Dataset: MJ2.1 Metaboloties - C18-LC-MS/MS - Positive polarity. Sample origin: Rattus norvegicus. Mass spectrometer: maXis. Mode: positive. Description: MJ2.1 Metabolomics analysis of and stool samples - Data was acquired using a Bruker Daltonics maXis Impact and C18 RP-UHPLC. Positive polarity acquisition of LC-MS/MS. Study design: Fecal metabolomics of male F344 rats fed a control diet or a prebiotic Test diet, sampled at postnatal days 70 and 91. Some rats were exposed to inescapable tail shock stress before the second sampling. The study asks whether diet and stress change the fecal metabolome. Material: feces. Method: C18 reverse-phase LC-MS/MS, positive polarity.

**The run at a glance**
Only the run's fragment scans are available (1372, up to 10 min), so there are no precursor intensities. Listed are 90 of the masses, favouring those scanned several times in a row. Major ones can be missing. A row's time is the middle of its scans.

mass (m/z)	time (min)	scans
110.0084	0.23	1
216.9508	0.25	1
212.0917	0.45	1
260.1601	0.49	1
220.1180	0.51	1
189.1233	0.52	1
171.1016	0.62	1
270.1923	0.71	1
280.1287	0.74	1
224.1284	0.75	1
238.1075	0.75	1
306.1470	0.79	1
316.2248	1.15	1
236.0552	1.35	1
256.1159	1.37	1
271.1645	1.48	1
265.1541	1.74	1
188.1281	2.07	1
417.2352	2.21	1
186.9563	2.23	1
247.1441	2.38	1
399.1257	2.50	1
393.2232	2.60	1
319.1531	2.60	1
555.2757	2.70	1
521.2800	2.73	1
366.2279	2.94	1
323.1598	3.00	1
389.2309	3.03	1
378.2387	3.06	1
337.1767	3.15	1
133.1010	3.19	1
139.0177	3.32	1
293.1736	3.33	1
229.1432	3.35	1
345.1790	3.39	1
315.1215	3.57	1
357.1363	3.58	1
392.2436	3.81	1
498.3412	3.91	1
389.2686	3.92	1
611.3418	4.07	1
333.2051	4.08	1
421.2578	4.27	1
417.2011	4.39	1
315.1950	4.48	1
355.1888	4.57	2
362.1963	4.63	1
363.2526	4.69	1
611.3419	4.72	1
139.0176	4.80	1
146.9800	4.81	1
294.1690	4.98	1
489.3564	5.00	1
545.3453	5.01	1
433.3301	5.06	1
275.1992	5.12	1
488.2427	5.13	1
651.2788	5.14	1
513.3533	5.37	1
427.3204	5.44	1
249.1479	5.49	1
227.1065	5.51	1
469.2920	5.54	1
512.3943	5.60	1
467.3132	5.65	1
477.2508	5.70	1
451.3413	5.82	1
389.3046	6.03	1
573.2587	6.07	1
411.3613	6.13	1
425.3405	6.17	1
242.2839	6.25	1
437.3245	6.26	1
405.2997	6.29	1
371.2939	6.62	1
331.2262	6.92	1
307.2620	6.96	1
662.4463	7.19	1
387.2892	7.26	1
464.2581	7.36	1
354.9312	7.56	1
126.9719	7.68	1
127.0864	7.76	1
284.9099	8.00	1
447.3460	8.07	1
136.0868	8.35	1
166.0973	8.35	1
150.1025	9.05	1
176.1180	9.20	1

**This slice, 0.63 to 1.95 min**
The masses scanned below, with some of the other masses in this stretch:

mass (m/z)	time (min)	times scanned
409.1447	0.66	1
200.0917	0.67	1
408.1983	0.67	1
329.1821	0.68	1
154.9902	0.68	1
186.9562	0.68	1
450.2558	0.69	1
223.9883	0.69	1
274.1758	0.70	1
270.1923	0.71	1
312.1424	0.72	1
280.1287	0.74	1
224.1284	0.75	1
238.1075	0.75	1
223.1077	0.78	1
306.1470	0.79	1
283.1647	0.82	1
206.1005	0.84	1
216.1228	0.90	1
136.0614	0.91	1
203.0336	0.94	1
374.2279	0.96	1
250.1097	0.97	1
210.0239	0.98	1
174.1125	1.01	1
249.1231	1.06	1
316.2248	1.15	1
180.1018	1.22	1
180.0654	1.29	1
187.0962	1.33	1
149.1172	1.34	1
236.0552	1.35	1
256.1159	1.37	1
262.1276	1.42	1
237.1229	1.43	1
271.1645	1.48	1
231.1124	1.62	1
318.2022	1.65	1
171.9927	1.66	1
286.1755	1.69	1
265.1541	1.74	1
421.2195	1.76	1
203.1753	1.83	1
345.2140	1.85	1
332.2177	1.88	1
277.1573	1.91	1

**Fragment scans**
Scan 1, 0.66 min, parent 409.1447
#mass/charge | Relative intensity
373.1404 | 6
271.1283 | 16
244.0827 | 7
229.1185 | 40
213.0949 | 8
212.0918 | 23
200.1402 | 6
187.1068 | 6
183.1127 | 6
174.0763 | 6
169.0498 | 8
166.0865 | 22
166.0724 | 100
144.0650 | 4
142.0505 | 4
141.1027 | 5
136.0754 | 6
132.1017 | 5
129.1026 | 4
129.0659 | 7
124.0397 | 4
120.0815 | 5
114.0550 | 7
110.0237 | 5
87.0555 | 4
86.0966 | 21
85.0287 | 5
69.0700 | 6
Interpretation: By mass alone: 166.0865 C9H12NO2+, 166.0724 C6H8N5O+, 141.1027 C7H13N2O+, 132.1017 C6H14NO2+, 129.0659 C5H9N2O2+, 114.0550 C5H8NO2+, 86.0966 C5H12N+, 69.0700 C5H9+. Commonly read as 86.0966 (leucine or isoleucine immonium), though other structures fit.

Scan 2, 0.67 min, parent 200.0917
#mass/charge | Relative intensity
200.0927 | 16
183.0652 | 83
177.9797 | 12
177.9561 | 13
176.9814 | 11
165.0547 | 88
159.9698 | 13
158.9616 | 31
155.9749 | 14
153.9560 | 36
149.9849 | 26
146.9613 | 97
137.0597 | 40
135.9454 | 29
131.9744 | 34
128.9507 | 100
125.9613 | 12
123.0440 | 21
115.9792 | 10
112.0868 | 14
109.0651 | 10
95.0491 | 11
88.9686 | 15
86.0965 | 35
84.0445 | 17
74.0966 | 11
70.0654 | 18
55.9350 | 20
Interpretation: Best ion formula, uncertain: C9H14NO4+. Some main peaks are unassigned, so the spectrum may be mixed.

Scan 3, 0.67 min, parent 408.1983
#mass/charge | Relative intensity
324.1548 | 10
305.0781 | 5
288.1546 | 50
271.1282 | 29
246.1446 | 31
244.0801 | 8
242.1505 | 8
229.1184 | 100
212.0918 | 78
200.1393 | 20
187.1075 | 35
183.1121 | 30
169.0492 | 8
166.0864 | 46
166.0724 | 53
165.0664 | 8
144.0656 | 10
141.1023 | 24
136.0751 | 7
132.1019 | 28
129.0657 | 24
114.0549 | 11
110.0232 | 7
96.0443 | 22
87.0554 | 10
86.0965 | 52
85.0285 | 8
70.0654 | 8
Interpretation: Best ion formula, uncertain: C16H30N3O9+. (p = 0.59).
Peaks: 70.0654 C4H8N+; 85.0285 C4H5O2+; 86.0965 C5H12N+; 87.0554 C3H7N2O+; 96.0443 C5H6NO+; 110.0232 C5H4NO2+; 114.0549 C5H8NO2+; 129.0657 C5H9N2O2+; 132.1019 C6H14NO2+; 136.0751 C8H10NO+; 141.1023 C7H13N2O+; 144.0656 C6H10NO3+; 165.0664 C8H9N2O2+; 166.0864 C9H12NO2+; 169.0492 C8H9O4+; 183.1121 C9H15N2O2+; 187.1075 C8H15N2O3+; 200.1393 C9H18N3O2+; 212.0918 C10H14NO4+; 229.1184 C10H17N2O4+; 242.1505 C11H20N3O3+; 246.1446 C10H20N3O4+; 271.1282 C12H19N2O5+; 288.1546 C12H22N3O5+; 324.1548 C15H22N3O5+

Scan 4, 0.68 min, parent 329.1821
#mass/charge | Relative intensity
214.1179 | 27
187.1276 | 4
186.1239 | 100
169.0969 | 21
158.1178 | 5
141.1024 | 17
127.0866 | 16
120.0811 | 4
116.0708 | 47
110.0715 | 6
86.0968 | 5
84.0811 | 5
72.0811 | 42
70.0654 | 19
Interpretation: Tentatively Asn-Val-Pro, CC(C)C(NC(=O)C(N)CC(N)=O)C(=O)N1CCCC1C(=O)O or a related isomer (C14H24N4O5, [M+H]+). (p = 0.61). Class: Carboxylic acids and derivatives.
Peaks: 70.0654 C4H8N+; 72.0811 C4H10N+; 84.0811 C5H10N+; 86.0968 C5H12N+; 110.0715 C5H8N3+; 116.0708 C5H10NO2+; 127.0866 C6H11N2O+; 141.1024 C7H13N2O+; 158.1178 C8H16NO2+; 169.0969 C8H13N2O2+; 186.1239 C8H16N3O2+; 214.1179 C9H16N3O3+

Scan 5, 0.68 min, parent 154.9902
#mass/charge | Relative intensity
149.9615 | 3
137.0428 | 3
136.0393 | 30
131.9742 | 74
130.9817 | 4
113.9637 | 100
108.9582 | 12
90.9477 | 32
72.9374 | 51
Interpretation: Reads as inorganic or metal-containing ion. (p = 0.80)

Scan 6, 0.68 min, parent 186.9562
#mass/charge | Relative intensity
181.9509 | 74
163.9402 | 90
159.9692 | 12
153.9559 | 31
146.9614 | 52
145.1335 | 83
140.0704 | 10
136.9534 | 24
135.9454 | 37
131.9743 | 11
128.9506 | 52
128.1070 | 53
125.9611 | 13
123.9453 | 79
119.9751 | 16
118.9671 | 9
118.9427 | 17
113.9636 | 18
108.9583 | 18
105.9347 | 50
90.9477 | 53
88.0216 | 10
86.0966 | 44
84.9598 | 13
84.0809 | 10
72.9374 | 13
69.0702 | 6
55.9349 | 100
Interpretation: Reads as inorganic or metal-containing ion. (p = 0.80)

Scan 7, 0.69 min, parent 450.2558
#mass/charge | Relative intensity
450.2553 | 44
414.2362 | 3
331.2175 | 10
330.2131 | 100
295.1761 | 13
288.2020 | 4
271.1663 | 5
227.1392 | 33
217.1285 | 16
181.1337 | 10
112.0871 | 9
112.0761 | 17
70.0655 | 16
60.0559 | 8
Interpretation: Best ion formula, uncertain: C18H36N5O8+. This scan alone may not settle the call. (p = 0.70).
Peaks: 70.0655 C4H8N+; 112.0761 C6H10NO+; 112.0871 C5H10N3+; 181.1337 C10H17N2O+; 217.1285 C8H17N4O3+; 227.1392 C11H19N2O3+; 271.1663 C13H23N2O4+; 295.1761 C13H27O7+; 330.2131 C14H28N5O4+; 450.2553 C18H36N5O8+ (precursor)

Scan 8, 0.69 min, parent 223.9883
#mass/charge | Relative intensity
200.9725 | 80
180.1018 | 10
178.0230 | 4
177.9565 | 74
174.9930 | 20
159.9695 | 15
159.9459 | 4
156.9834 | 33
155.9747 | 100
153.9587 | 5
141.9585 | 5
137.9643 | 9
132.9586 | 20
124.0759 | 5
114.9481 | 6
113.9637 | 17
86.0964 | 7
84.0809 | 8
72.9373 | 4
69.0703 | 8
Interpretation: Reads as inorganic or metal-containing ion. (p = 0.80)

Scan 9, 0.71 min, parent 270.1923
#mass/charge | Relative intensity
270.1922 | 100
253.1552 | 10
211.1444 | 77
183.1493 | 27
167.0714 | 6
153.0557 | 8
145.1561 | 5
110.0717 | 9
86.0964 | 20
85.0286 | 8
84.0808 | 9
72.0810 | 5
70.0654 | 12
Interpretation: Likely formula C12H23N5O2 ([M+H]+, ion C12H24N5O2+). (p = 0.87). Class: Carboxylic acids and derivatives.
Chance of each structure for C12H23N5O2 [M+H]+: cyclo(L-Leu-Arg), CC(C)CC1NC(=O)C(CCCNC(=N)N)NC1=O (0.48); CCC(C)C1NC(=O)C(CCCNC(=N)N)NC1=O (in silico) (0.05); none of these (0.47)
Peaks: 70.0654 C4H8N+; 72.0810 C4H10N+; 84.0808 C5H10N+; 85.0286 C4H5O2+; 86.0964 C5H12N+; 110.0717 C5H8N3+; 183.1493 C10H19N2O+ loss of C2H5N3O; 211.1444 C11H19N2O2+ loss of CH5N3; 270.1922 C12H24N5O2+ (precursor)

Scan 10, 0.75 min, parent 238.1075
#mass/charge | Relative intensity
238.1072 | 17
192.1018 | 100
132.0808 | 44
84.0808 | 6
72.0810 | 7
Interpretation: Tentatively 2-[(2-methoxyacetyl)amino]-3-phenylpropanoic acid, COCC(=O)NC(Cc1ccccc1)C(=O)O or a related isomer (C12H15NO4, [M+H]+). (p = 0.50). Class: Carboxylic acids and derivatives.
Chance of each structure for C12H15NO4 [M+H]+: 2-[(2-methoxyacetyl)amino]-3-phenylpropanoic acid, COCC(=O)NC(Cc1ccccc1)C(=O)O (0.33); N-lactoyl-phenylalanine, CC(O)C(=O)NC(Cc1ccccc1)C(=O)O (0.05); none of these (0.62)
Peaks: 72.0810 C4H10N+; 84.0808 C5H10N+; 132.0808 C9H10N+; 192.1018 C11H14NO2+ loss of CH2O2; 238.1072 C12H16NO4+ (precursor)

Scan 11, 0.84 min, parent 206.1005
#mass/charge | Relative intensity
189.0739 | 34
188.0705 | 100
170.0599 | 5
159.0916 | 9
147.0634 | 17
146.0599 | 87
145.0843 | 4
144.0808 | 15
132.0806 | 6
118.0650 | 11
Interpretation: [M+H]+ of C11H12N2O2, probably Tryptophan, NC(Cc1c[nH]c2ccccc12)C(=O)O. (p = 0.78) Class: Indoles and derivatives. The selected precursor is its M+1 isotope peak.

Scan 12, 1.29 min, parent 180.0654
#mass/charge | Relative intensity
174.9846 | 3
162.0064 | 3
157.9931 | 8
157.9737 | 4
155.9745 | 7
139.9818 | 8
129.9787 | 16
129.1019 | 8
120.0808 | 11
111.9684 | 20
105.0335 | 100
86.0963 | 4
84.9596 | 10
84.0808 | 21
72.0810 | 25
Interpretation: Tentatively Hippuric acid, O=C(O)CNC(=O)c1ccccc1 or a related isomer (C9H9NO3, [M+H]+). (p = 0.51). Class: Benzene and substituted derivatives. This scan alone may not settle the call.
Chance of each structure for C9H9NO3 [M+H]+: Hippuric acid, O=C(O)CNC(=O)c1ccccc1 (0.30); O=C(O)CNC=C1C=CC=CC1=O (0.05); none of these (0.65)
Peaks: 105.0335 C7H5O+ loss of C2H5NO2

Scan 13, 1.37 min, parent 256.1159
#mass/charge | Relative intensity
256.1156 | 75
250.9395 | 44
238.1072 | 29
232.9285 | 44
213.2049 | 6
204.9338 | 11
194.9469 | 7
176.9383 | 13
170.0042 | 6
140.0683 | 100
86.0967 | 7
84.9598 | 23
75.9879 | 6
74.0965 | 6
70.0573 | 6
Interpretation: Best ion formula, uncertain: C10H19NNaO5+. This ion alone may not settle the call.

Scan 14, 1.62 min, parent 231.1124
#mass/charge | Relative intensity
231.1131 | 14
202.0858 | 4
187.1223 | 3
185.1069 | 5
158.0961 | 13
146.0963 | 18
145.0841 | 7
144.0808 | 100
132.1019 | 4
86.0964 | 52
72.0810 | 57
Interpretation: Likely formula C13H14N2O2 ([M+H]+, ion C13H15N2O2+). (p = 0.96).
Chance of each structure for C13H14N2O2 [M+H]+: CN1Cc2[nH]c3ccccc3c2CC1C(=O)O (0.15); Cc1cccc2c3c([nH]c12)CNC(C(=O)O)C3 (0.06); Cc1ccc2[nH]c3c(c2c1)CC(C(=O)O)NC3 (0.05); none of these (0.74)
Peaks: 72.0810 C4H10N+; 144.0808 C10H10N+ loss of C3H5NO2; 146.0963 C10H12N+ loss of C3H3NO2; 158.0961 C11H12N+ loss of C2H3NO2; 185.1069 C12H13N2+ loss of CH2O2; 202.0858 C12H12NO2+ loss of CH3N; 231.1131 C13H15N2O2+ (precursor)

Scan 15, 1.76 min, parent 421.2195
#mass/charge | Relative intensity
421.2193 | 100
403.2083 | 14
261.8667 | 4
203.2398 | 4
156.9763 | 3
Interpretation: Ion formula C21H34NaO7+; adduct and structure open. (p = 0.94).
Peaks: 403.2083 C21H32NaO6+ loss of H2O; 421.2193 C21H34NaO7+ (precursor)

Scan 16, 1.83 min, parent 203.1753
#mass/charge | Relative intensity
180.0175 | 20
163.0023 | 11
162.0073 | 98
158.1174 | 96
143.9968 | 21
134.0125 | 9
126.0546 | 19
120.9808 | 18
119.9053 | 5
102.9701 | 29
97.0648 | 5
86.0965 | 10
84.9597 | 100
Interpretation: Losses from the precursor: C2H7N to 158.1174. By mass alone: 158.1174 C8H16NO2+, 86.0965 C5H12N+.

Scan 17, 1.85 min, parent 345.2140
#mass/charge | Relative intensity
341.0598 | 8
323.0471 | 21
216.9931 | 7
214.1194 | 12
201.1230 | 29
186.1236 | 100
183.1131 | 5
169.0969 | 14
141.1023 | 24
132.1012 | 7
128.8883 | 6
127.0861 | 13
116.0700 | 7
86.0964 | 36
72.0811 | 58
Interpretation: Likely formula C15H28N4O5 ([M+H]+, ion C15H29N4O5+). (p = 0.94).
Chance of each structure for C15H28N4O5 [M+H]+: Asn-Val-Ile, CCC(C)C(NC(=O)C(NC(=O)C(N)CC(N)=O)C(C)C)C(=O)O (0.11); Asn-Val-Leu, CC(C)CC(NC(=O)C(NC(=O)C(N)CC(N)=O)C(C)C)C(=O)O (0.05); none of these (0.84)
Peaks: 72.0811 C4H10N+; 86.0964 C5H12N+; 116.0700 C5H10NO2+; 127.0861 C6H11N2O+; 132.1012 C6H14NO2+; 141.1023 C7H13N2O+; 169.0969 C8H13N2O2+; 183.1131 C9H15N2O2+; 186.1236 C8H16N3O2+; 201.1230 C9H17N2O3+; 214.1194 C9H16N3O3+

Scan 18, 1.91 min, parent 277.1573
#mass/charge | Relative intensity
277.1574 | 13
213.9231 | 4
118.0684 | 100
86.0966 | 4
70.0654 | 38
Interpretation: Likely formula C12H24N2O3S ([M+H]+, ion C12H25N2O3S+). (p = 0.99). Class: Carboxylic acids and derivatives.
Peaks: 70.0654 C4H8N+; 118.0684 C5H12NS+; 277.1574 C12H25N2O3S+ (precursor)

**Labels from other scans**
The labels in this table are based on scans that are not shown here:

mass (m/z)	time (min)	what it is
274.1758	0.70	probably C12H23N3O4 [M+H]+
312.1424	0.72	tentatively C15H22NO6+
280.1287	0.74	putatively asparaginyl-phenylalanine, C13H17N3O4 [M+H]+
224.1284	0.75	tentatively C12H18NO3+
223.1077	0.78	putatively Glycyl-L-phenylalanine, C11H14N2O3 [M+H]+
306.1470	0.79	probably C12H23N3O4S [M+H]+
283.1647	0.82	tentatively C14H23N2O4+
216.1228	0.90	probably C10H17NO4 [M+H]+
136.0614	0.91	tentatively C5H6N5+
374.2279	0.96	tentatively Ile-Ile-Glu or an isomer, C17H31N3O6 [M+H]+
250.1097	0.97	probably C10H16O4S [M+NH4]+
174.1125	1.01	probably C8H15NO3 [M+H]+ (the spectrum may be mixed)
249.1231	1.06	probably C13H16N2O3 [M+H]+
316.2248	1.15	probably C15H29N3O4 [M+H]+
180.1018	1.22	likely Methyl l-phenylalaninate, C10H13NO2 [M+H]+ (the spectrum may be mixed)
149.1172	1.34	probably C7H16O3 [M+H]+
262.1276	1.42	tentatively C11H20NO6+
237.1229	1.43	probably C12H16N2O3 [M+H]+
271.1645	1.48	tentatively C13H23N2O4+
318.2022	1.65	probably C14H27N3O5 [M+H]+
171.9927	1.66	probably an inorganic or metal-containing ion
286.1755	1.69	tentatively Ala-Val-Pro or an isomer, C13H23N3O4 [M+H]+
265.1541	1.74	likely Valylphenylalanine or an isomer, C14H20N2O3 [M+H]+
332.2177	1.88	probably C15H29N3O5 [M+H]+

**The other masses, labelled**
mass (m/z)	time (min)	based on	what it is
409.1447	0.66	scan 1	unknown
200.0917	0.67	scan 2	tentatively C9H14NO4+ (the spectrum may be mixed)
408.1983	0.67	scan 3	tentatively C16H30N3O9+
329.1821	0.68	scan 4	tentatively Asn-Val-Pro or an isomer, C14H24N4O5 [M+H]+
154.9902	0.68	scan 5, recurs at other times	probably an inorganic or metal-containing ion (perhaps background, or a peak's tail)
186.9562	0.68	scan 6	probably an inorganic or metal-containing ion
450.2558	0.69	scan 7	tentatively C18H36N5O8+
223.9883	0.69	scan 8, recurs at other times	probably an inorganic or metal-containing ion (perhaps background, or a peak's tail)
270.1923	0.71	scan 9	probably C12H23N5O2 [M+H]+
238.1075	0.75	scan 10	tentatively 2-[(2-methoxyacetyl)amino]-3-phenylpropanoic acid or an isomer, C12H15NO4 [M+H]+
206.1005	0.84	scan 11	perhaps an isotope peak of C11H13N2O2+
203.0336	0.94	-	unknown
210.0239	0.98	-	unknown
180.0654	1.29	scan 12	tentatively Hippuric acid or an isomer, C9H9NO3 [M+H]+
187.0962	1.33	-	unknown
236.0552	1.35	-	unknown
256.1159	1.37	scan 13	tentatively C10H19NNaO5+
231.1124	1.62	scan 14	probably C13H14N2O2 [M+H]+
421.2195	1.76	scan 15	C21H34NaO7+
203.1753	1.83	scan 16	unknown
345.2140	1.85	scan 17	probably C15H28N4O5 [M+H]+
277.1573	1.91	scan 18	probably C12H24N2O3S [M+H]+